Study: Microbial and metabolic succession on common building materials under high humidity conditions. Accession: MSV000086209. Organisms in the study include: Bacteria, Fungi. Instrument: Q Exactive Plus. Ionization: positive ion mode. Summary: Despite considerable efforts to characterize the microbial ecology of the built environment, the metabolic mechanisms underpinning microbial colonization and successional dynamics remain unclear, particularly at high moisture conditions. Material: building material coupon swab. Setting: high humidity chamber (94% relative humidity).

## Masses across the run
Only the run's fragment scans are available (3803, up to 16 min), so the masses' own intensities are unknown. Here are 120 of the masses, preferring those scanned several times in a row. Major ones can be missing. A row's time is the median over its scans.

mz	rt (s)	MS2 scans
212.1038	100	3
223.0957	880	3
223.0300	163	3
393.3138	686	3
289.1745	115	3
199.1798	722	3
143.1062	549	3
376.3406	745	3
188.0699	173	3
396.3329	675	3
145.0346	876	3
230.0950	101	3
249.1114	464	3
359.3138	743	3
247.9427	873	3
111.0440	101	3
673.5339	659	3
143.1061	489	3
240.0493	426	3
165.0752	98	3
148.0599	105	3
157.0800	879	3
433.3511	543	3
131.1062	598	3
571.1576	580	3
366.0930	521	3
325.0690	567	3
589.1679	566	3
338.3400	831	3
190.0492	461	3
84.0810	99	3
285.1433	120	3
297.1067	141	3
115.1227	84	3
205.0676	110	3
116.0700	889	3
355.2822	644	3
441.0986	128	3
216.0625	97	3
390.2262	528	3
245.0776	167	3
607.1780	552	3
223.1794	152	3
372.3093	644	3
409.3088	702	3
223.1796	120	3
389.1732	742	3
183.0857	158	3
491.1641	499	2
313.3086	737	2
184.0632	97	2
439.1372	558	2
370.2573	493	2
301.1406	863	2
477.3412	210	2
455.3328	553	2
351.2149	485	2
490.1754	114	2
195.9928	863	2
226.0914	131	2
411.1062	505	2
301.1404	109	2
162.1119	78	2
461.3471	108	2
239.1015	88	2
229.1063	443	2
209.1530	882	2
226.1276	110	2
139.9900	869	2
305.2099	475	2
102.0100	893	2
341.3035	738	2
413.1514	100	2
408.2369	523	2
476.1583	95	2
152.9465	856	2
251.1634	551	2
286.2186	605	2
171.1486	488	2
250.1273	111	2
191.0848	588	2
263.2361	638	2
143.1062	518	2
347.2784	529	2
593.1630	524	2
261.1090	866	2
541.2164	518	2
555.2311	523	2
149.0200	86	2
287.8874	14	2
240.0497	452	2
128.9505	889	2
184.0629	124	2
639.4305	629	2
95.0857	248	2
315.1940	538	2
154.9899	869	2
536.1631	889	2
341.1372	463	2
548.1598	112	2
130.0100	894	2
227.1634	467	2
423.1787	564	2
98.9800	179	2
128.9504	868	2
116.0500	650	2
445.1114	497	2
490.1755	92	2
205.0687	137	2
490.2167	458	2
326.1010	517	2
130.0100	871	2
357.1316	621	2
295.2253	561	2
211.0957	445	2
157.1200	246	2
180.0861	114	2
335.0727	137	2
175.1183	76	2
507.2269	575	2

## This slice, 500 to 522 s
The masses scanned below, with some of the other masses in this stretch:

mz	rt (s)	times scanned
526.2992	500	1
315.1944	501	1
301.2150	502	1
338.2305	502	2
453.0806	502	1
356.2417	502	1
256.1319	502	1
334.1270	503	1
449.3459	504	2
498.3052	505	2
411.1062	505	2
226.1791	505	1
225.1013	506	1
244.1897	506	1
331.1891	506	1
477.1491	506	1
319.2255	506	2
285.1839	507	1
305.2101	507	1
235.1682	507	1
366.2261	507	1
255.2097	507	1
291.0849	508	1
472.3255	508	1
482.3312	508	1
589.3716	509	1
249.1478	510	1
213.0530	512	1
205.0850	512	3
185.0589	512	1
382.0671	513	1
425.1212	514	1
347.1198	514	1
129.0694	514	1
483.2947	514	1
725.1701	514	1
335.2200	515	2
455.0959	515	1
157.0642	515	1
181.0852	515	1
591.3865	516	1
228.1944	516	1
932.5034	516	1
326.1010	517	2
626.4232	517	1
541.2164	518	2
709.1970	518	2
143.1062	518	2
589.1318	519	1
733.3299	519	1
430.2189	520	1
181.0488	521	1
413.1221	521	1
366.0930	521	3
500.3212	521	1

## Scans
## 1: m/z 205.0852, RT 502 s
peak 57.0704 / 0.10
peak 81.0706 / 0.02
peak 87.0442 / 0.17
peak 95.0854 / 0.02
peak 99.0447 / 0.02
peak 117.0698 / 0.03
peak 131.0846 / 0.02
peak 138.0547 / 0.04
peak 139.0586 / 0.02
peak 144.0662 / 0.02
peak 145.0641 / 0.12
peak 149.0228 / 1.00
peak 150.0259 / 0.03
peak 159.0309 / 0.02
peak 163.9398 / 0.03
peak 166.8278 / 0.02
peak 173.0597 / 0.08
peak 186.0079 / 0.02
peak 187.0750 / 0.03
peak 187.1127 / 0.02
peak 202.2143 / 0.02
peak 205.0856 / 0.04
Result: Composition C12H13O3+; not identified further.
Fragment ions: 205.0856 = precursor | 173.0597 = C11H9O2+ (loss of CH4O) | 149.0228 = C8H5O3+ (loss of C4H8) | 145.0641 = C10H9O+ (loss of C2H4O2) | 87.0442 = C4H7O2+ | 57.0704 = C4H9+

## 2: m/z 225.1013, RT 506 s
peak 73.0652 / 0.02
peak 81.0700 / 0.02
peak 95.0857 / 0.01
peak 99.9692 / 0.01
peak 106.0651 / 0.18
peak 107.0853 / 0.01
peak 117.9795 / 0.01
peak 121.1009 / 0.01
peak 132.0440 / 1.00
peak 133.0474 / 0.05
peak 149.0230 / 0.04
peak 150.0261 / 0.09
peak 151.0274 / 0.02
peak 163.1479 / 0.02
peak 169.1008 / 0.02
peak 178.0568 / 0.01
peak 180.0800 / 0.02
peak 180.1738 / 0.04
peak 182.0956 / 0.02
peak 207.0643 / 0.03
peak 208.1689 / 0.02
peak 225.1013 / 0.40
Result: Composition C14H13N2O+; not identified further.
Fragment ions: 225.1013 = precursor | 132.0440 = C8H6NO+ (loss of C6H7N) | 106.0651 = C7H8N+

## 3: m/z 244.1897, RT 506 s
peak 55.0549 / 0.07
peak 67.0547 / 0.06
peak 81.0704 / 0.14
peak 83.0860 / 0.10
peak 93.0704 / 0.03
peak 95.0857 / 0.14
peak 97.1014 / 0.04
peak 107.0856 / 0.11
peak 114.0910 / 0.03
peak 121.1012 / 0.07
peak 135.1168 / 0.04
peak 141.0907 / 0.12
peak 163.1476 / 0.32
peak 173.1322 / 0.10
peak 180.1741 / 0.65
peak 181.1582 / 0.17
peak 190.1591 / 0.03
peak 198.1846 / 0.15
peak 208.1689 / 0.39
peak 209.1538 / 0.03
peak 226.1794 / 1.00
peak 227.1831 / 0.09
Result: C13H26NO3+; most likely C13H25NO3 as [M+H]+. No structure assigned. Class: Fatty Acyls.
Fragment ions: 226.1794 = C13H24NO2+ (loss of H2O) | 208.1689 = C13H22NO+ (loss of 2 H2O) | 198.1846 = C12H24NO+ (loss of CH2O2) | 181.1582 = C12H21O+ (loss of CH5NO2) | 180.1741 = C12H22N+ (loss of CH2O2 + H2O) | 173.1322 = C13H17+ | 163.1476 = C12H19+ | 141.0907 = C8H13O2+ | 121.1012 = C9H13+ | 107.0856 = C8H11+ | 95.0857 = C7H11+ | 83.0860 = C6H11+ | 81.0704 = C6H9+ | 67.0547 = C5H7+ | 55.0549 = C4H7+
Structure candidates for C13H25NO3 [M+H]+, most likely first: 21% 13-amino-13-oxotridecanoic acid, NC(=O)CCCCCCCCCCCC(=O)O (in silico) | 79% not listed

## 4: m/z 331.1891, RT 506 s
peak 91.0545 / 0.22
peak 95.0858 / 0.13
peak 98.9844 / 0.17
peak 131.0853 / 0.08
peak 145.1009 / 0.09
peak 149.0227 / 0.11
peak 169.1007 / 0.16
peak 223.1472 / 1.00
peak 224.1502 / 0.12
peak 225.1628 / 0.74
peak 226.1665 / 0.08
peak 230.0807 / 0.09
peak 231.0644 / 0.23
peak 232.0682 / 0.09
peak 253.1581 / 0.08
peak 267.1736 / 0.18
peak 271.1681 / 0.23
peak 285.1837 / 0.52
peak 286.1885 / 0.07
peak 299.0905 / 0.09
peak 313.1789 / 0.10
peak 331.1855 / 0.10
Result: Composition C20H27O4+; not identified further.
Fragment ions: 313.1789 = C20H25O3+ (loss of H2O) | 285.1837 = C19H25O2+ (loss of CH2O2) | 271.1681 = C18H23O2+ (loss of C2H4O2) | 267.1736 = C19H23O+ (loss of CH2O2 + H2O) | 253.1581 = C18H21O+ (loss of C2H6O3) | 231.0644 = C13H11O4+ | 225.1628 = C17H21+ | 223.1472 = C17H19+ | 169.1007 = C13H13+ | 149.0227 = C8H5O3+ | 145.1009 = C11H13+ | 131.0853 = C10H11+ | 95.0858 = C7H11+ | 91.0545 = C7H7+

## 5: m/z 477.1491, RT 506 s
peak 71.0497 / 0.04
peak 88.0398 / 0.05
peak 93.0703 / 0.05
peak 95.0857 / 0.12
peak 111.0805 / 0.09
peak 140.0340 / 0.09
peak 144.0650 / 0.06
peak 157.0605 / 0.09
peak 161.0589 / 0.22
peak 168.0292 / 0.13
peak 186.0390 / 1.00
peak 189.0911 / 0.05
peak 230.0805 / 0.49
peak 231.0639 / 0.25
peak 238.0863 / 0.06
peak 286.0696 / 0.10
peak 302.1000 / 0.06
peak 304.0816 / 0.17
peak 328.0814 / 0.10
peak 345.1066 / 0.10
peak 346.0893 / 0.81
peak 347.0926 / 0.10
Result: Mass differences fit C5H8O4 to 345.1066. Small ions: 157.0605 C6H9N2O3+, 144.0650 C6H10NO3+, 140.0340 C6H6NO3+, 111.0805 C7H11O+, 95.0857 C7H11+. Ranked ion formulas (unconfirmed): C22H25N2O10+, score 0.26.

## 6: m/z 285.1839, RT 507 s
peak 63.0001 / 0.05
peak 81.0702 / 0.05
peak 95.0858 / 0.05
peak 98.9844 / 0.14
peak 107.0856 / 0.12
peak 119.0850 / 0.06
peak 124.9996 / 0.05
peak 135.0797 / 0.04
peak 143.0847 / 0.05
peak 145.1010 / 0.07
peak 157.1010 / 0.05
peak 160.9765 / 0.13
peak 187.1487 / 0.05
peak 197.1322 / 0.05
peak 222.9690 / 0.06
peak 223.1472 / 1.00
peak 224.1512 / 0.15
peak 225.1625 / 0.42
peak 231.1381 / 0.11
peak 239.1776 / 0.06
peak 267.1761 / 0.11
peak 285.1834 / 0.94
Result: Composition C19H25O2+; not identified further.
Fragment ions: 285.1834 = precursor | 231.1381 = C15H19O2+ (loss of C4H6) | 225.1625 = C17H21+ (loss of C2H4O2) | 223.1472 = C17H19+ (loss of C2H6O2) | 197.1322 = C15H17+ (loss of C4H8O2) | 187.1487 = C14H19+ (loss of C5H6O2) | 157.1010 = C12H13+ | 145.1010 = C11H13+ | 143.0847 = C11H11+ | 135.0797 = C9H11O+ | 119.0850 = C9H11+ | 107.0856 = C8H11+ | 95.0858 = C7H11+ | 81.0702 = C6H9+

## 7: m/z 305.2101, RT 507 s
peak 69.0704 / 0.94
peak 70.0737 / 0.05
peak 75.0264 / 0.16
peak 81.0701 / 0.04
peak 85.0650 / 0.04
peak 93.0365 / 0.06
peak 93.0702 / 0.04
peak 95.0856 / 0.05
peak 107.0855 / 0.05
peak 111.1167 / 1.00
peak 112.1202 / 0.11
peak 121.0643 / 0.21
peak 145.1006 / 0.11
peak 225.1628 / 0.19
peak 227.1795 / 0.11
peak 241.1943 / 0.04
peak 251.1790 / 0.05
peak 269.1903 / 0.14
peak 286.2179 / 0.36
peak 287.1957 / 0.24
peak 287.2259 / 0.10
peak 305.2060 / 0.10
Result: Composition C19H29O3+; not identified further.
Fragment ions: 269.1903 = C19H25O+ (loss of 2 H2O) | 251.1790 = C19H23+ (loss of 3 H2O) | 227.1795 = C17H23+ (loss of C2H6O3) | 225.1628 = C17H21+ | 145.1006 = C11H13+ | 121.0643 = C8H9O+ | 111.1167 = C8H15+ | 107.0855 = C8H11+ | 95.0856 = C7H11+ | 85.0650 = C5H9O+ | 81.0701 = C6H9+ | 69.0704 = C5H9+

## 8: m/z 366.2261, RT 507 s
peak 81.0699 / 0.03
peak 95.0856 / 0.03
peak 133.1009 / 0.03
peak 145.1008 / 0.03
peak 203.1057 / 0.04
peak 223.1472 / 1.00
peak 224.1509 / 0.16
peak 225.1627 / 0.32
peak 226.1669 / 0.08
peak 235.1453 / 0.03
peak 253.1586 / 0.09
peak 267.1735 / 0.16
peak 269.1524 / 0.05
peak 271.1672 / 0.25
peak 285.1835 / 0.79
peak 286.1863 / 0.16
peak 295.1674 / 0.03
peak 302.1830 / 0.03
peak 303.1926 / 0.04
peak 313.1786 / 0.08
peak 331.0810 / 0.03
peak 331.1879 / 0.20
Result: Composition C20H32NO5+; not identified further.
Fragment ions: 313.1786 = C20H25O3+ (loss of 2 H2O + NH3) | 285.1835 = C19H25O2+ | 269.1524 = C18H21O2+ | 267.1735 = C19H23O+ | 253.1586 = C18H21O+ | 225.1627 = C17H21+ | 223.1472 = C17H19+

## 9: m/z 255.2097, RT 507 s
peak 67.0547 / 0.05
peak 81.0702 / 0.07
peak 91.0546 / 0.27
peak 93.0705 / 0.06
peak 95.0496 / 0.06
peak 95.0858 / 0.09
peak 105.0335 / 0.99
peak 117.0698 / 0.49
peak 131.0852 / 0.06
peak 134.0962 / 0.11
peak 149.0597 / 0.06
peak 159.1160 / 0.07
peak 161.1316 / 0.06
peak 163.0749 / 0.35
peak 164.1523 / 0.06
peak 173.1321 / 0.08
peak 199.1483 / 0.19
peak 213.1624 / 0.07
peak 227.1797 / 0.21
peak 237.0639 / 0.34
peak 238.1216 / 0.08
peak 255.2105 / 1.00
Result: Mass differences fit C2H4 to 227.1797, C4H8 to 199.1483. Small ions: 173.1321 C13H17+, 161.1316 C12H17+, 159.1160 C12H15+, 131.0852 C10H11+, 117.0698 C9H9+, 95.0858 C7H11+, 93.0705 C7H9+, 91.0546 C7H7+, 81.0702 C6H9+, 67.0547 C5H7+. Possible markers: 91.0546 (benzyl or tropylium).

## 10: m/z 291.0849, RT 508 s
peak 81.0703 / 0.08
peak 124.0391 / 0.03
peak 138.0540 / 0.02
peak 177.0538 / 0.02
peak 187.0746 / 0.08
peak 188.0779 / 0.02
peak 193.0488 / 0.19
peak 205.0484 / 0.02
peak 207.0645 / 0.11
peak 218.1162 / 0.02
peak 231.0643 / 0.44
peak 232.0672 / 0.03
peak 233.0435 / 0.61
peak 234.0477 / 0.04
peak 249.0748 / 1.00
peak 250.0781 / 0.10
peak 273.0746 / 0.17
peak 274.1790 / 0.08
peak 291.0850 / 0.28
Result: Neutral formula C15H14O6 ([M+H]+); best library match Fonsecin, SMILES c1c(O)cc(OC)c2c(O)c3c(cc12)OC(C)(O)CC3=O. Belongs to Organoheterocyclic compounds / Naphthopyrans.
Fragment ions: 291.0850 = precursor | 273.0746 = C15H13O5+ (loss of H2O) | 249.0748 = C13H13O5+ (loss of C2H2O) | 233.0435 = C12H9O5+ (loss of C3H6O) | 231.0643 = C13H11O4+ (loss of C2H4O2) | 207.0645 = C11H11O4+ (loss of C4H4O2)

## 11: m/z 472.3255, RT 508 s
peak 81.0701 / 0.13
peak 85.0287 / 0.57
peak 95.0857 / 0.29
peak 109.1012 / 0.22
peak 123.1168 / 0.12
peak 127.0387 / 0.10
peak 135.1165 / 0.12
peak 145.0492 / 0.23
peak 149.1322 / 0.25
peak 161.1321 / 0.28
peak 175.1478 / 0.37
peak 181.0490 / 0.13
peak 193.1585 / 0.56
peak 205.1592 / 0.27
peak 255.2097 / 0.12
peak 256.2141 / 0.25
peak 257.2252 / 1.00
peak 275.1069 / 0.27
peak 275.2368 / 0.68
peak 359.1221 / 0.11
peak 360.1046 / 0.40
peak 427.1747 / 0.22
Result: C25H46NO7+; most likely C25H42O7 as [M+NH4]+. No structure assigned.
Fragment ions: 275.2368 = C19H31O+ | 257.2252 = C19H29+ | 255.2097 = C19H27+ | 205.1592 = C14H21O+ | 193.1585 = C13H21O+ | 181.0490 = C9H9O4+ | 175.1478 = C13H19+ | 161.1321 = C12H17+ | 149.1322 = C11H17+ | 145.0492 = C6H9O4+ | 135.1165 = C10H15+ | 127.0387 = C6H7O3+ | 123.1168 = C9H15+ | 109.1012 = C8H13+ | 95.0857 = C7H11+ | 85.0287 = C4H5O2+ | 81.0701 = C6H9+

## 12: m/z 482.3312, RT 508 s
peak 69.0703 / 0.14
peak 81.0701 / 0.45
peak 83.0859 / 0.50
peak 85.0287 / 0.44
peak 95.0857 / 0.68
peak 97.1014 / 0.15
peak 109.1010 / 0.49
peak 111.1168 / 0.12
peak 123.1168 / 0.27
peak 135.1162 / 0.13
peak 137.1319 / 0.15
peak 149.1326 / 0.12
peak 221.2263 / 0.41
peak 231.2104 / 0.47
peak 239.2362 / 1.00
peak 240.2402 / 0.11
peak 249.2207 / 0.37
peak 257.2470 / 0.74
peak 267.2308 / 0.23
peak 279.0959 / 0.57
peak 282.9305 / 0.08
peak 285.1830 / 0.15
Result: Small ions: 149.1326 C11H17+, 137.1319 C10H17+, 135.1162 C10H15+, 123.1168 C9H15+, 111.1168 C8H15+, 109.1010 C8H13+, 97.1014 C7H13+, 95.0857 C7H11+, 85.0287 C4H5O2+, 83.0859 C6H11+, 81.0701 C6H9+, 69.0703 C5H9+. Ranked ion formulas (unconfirmed): C23H48NO9+, score 0.50.

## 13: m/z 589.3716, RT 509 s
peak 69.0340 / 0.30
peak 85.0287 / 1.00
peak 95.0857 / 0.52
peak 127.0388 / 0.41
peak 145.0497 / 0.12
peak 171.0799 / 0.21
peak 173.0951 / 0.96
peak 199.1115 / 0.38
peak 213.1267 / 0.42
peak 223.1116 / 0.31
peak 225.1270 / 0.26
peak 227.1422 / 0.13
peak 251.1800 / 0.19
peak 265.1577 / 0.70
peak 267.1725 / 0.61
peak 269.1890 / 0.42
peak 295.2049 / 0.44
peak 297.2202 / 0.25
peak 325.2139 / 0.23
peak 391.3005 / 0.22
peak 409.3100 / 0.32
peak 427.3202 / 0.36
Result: C34H53O8+; most likely C34H52O8 as [M+H]+. No structure assigned. Class: Steroids and steroid derivatives.
Fragment ions: 427.3202 = C28H43O3+ | 409.3100 = C28H41O2+ | 391.3005 = C28H39O+ | 297.2202 = C21H29O+ | 295.2049 = C21H27O+ | 269.1890 = C19H25O+ | 267.1725 = C19H23O+ | 265.1577 = C19H21O+ | 251.1800 = C19H23+ | 227.1422 = C16H19O+ | 225.1270 = C16H17O+ | 223.1116 = C16H15O+ | 213.1267 = C15H17O+ | 199.1115 = C14H15O+ | 173.0951 = C12H13O+ | 171.0799 = C12H11O+ | 145.0497 = C6H9O4+ | 127.0388 = C6H7O3+ | 95.0857 = C7H11+ | 85.0287 = C4H5O2+ | 69.0340 = C4H5O+

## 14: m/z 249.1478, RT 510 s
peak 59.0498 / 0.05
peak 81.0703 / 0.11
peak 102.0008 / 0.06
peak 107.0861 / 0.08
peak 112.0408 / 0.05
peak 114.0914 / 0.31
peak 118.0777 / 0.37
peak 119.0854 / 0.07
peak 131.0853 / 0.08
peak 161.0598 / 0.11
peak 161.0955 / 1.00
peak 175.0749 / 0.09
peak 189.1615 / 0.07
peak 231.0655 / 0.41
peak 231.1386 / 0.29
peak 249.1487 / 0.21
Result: Composition C15H21O3+; not identified further.
Fragment ions: 249.1487 = precursor | 231.1386 = C15H19O2+ (loss of H2O) | 175.0749 = C11H11O2+ (loss of C4H10O) | 161.0955 = C11H13O+ (loss of C4H8O2) | 161.0598 = C10H9O2+ (loss of C5H12O) | 131.0853 = C10H11+ | 119.0854 = C9H11+ | 118.0777 = C9H10+• | 107.0861 = C8H11+ | 81.0703 = C6H9+ | 59.0498 = C3H7O+

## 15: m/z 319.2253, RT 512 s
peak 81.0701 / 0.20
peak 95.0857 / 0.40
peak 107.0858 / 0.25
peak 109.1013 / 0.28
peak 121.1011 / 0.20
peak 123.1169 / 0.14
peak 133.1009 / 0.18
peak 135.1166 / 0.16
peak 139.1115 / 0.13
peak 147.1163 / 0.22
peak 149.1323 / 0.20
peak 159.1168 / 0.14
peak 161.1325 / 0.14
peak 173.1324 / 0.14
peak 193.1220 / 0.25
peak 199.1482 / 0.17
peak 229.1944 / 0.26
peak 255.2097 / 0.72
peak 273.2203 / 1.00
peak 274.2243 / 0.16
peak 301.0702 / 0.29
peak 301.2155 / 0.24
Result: Composition C20H31O3+; not identified further.
Fragment ions: 301.2155 = C20H29O2+ (loss of H2O) | 273.2203 = C19H29O+ (loss of CH2O2) | 255.2097 = C19H27+ (loss of CH2O2 + H2O) | 229.1944 = C17H25+ (loss of C3H6O3) | 199.1482 = C15H19+ | 193.1220 = C12H17O2+ | 173.1324 = C13H17+ | 161.1325 = C12H17+ | 159.1168 = C12H15+ | 149.1323 = C11H17+ | 147.1163 = C11H15+ | 139.1115 = C9H15O+ | 135.1166 = C10H15+ | 133.1009 = C10H13+ | 123.1169 = C9H15+ | 121.1011 = C9H13+ | 109.1013 = C8H13+ | 107.0858 = C8H11+ | 95.0857 = C7H11+ | 81.0701 = C6H9+

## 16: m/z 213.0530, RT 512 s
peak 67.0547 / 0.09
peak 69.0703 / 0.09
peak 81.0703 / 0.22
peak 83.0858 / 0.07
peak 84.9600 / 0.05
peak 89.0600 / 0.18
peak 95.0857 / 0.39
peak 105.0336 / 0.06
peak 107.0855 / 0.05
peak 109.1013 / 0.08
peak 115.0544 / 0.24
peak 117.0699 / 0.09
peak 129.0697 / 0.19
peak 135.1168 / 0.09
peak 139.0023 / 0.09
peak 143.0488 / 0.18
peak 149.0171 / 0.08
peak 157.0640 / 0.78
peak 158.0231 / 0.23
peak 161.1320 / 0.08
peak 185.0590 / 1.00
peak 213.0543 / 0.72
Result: Best ion formula, uncertain: C13H9O3+. This spectrum alone may not be enough to confirm it.
Fragment ions: 213.0543 = precursor | 185.0590 = C12H9O2+ (loss of CO) | 157.0640 = C11H9O+ (loss of C2O2) | 143.0488 = C10H7O+ (loss of C3H2O2) | 129.0697 = C10H9+ (loss of C3O3) | 115.0544 = C9H7+ (loss of C4H2O3) | 105.0336 = C7H5O+

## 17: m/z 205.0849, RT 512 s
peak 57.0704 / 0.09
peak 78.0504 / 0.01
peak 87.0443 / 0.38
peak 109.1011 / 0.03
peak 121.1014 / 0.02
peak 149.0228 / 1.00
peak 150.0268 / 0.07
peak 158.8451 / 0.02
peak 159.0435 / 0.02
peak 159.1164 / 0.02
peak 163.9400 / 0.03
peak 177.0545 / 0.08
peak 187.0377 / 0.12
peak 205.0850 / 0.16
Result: Composition C12H13O3+; not identified further.
Fragment ions: 205.0850 = precursor | 177.0545 = C10H9O3+ (loss of C2H4) | 149.0228 = C8H5O3+ (loss of C4H8) | 87.0443 = C4H7O2+ | 57.0704 = C4H9+

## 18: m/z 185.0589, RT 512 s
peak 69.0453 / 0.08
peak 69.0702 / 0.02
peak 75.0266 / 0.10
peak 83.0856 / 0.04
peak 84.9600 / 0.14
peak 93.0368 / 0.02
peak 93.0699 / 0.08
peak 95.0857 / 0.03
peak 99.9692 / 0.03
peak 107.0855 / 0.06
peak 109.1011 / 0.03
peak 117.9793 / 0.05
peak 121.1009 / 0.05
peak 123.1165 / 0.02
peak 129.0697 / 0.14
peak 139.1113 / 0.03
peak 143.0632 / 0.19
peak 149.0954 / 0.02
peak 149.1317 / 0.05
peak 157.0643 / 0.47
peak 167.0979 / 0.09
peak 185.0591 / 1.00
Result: Best ion formula, uncertain: C12H9O2+.

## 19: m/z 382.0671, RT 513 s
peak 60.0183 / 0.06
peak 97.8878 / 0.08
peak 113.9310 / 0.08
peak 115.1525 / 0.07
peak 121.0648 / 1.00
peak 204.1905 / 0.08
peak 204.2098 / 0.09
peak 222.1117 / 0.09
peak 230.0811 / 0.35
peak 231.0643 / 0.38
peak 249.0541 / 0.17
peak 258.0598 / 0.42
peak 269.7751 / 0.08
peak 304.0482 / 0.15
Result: Best ion formula, uncertain: C18H17KNO6+. Another ion of the same compound would help confirm this.
Fragment ions: 304.0482 = C17H13KO3+• | 249.0541 = C16H9O3+ | 231.0643 = C13H11O4+ | 230.0811 = C13H12NO3+ | 121.0648 = C8H9O+

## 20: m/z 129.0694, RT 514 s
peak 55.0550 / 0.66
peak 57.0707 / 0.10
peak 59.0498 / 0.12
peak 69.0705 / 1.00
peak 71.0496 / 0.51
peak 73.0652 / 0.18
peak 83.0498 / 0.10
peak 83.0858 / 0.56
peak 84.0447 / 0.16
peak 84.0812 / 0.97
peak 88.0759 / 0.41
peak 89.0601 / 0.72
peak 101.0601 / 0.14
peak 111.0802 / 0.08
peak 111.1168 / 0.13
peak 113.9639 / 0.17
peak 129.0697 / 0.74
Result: Small ions: 55.0550 C4H7+.

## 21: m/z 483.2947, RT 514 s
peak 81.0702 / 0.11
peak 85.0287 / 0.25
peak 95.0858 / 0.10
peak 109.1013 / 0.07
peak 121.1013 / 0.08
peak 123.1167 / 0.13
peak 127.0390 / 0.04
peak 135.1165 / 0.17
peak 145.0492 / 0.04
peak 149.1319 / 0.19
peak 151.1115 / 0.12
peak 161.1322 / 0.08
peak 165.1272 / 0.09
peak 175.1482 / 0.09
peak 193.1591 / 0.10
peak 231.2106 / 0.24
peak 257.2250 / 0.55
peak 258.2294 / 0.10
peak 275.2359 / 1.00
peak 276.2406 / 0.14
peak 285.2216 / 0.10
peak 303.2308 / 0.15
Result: Small ions: 161.1322 C12H17+, 149.1319 C11H17+, 135.1165 C10H15+, 123.1167 C9H15+, 121.1013 C9H13+, 109.1013 C8H13+, 95.0858 C7H11+, 85.0287 C4H5O2+, 81.0702 C6H9+. Ranked ion formulas (unconfirmed): C26H43O8+, score 0.40; C27H39N4O4+, score 0.09.

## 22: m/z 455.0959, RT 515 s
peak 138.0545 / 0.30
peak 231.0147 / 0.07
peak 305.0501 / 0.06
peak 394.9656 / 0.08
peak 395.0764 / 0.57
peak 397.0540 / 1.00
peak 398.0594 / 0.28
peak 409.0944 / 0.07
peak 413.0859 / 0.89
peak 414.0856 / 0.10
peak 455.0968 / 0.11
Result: Mass differences fit C2H2O to 413.0859, C2H4O2 to 395.0764.

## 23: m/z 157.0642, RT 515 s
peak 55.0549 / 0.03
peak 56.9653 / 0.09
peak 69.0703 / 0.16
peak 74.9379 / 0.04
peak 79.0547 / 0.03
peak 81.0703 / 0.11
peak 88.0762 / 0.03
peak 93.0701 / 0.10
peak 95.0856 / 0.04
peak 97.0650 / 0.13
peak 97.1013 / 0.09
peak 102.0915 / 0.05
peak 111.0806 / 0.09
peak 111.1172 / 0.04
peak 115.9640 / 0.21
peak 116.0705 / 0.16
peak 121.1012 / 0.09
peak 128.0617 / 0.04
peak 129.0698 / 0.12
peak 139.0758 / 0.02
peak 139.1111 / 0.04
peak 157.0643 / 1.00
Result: Best ion formula, uncertain: C11H9O+.

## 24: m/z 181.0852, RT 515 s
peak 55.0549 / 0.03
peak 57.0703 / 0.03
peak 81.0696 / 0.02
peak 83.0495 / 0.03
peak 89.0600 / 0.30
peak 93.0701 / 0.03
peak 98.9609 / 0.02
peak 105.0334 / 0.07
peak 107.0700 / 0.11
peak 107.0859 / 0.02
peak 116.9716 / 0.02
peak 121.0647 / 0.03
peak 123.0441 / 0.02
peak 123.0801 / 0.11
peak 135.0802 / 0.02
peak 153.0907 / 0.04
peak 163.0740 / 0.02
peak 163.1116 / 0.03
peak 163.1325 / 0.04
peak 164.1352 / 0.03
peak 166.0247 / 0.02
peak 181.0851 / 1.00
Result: Composition C10H13O3+; not identified further.
Fragment ions: 181.0851 = precursor | 153.0907 = C9H13O2+ (loss of CO) | 135.0802 = C9H11O+ (loss of CH2O2) | 123.0801 = C8H11O+ (loss of C2H2O2) | 123.0441 = C7H7O2+ (loss of C3H6O) | 121.0647 = C8H9O+ (loss of C2H4O2) | 107.0859 = C8H11+ (loss of C2H2O3) | 105.0334 = C7H5O+ (loss of C3H8O2) | 93.0701 = C7H9+ (loss of C3H4O3) | 89.0600 = C4H9O2+ (loss of C6H4O) | 83.0495 = C5H7O+ (loss of C5H6O2) | 81.0696 = C6H9+ | 57.0703 = C4H9+ | 55.0549 = C4H7+

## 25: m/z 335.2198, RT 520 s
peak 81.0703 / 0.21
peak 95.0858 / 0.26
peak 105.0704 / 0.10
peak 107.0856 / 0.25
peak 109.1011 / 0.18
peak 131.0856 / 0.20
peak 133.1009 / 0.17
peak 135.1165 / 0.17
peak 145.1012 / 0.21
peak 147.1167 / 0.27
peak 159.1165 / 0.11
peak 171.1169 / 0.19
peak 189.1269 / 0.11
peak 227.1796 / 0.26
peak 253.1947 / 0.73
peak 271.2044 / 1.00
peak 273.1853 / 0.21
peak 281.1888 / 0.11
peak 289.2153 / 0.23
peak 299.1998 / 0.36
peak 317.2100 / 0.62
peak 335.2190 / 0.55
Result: Composition C20H31O4+; not identified further.
Fragment ions: 335.2190 = precursor | 317.2100 = C20H29O3+ (loss of H2O) | 299.1998 = C20H27O2+ (loss of 2 H2O) | 289.2153 = C19H29O2+ (loss of CH2O2) | 281.1888 = C20H25O+ (loss of 3 H2O) | 273.1853 = C18H25O2+ (loss of C2H6O2) | 271.2044 = C19H27O+ (loss of CH2O2 + H2O) | 253.1947 = C19H25+ | 227.1796 = C17H23+ | 189.1269 = C13H17O+ | 171.1169 = C13H15+ | 159.1165 = C12H15+ | 147.1167 = C11H15+ | 145.1012 = C11H13+ | 135.1165 = C10H15+ | 133.1009 = C10H13+ | 131.0856 = C10H11+ | 109.1011 = C8H13+ | 107.0856 = C8H11+ | 105.0704 = C8H9+ | 95.0858 = C7H11+ | 81.0703 = C6H9+

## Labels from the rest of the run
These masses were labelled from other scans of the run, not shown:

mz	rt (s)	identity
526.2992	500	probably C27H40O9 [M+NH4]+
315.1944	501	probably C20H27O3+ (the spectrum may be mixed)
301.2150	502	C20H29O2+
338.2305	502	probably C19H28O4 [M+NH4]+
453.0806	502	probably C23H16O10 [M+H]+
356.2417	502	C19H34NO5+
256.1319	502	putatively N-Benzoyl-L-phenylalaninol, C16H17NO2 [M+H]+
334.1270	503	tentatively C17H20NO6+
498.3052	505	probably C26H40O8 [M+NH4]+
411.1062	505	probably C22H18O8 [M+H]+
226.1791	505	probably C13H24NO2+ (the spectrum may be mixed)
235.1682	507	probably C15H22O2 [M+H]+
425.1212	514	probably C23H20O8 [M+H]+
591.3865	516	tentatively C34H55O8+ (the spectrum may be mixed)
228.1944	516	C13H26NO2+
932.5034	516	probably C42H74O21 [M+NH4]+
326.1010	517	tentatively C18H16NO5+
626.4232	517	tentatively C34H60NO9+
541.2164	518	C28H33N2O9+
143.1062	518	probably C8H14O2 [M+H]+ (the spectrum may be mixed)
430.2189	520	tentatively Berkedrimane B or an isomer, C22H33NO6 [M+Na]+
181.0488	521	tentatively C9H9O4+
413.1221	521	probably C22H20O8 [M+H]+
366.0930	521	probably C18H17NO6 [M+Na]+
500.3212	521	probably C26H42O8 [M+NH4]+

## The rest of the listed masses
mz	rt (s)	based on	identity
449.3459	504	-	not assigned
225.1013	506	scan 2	C14H13N2O+
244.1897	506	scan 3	probably C13H25NO3 [M+H]+
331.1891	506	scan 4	C20H27O4+
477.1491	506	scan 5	not assigned
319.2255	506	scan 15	C20H31O3+
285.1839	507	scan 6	C19H25O2+
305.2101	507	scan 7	C19H29O3+
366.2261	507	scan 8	C20H32NO5+
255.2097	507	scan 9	not assigned
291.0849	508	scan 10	putatively Fonsecin, C15H14O6 [M+H]+
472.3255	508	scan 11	probably C25H42O7 [M+NH4]+
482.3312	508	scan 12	not assigned
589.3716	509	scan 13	probably C34H52O8 [M+H]+
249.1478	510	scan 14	C15H21O3+
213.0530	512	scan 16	tentatively C13H9O3+
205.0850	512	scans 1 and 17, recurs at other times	C12H13O3+ (perhaps background, or a peak's tail)
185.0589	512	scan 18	tentatively C12H9O2+
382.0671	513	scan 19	tentatively C18H17KNO6+
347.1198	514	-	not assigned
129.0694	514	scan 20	not assigned
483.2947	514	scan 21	not assigned
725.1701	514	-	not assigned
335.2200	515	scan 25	C20H31O4+
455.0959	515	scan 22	not assigned
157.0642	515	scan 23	tentatively C11H9O+
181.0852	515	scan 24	C10H13O3+
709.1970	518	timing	probably [2M+Na]+ of the molecule that gives 366.0930 (C18H17NO6)
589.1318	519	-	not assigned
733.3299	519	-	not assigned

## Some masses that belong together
- At 521 s, 2 masses probably come from one molecule, C18H17NO6: 366.0930 [M+Na]+ and 709.1970 [2M+Na]+.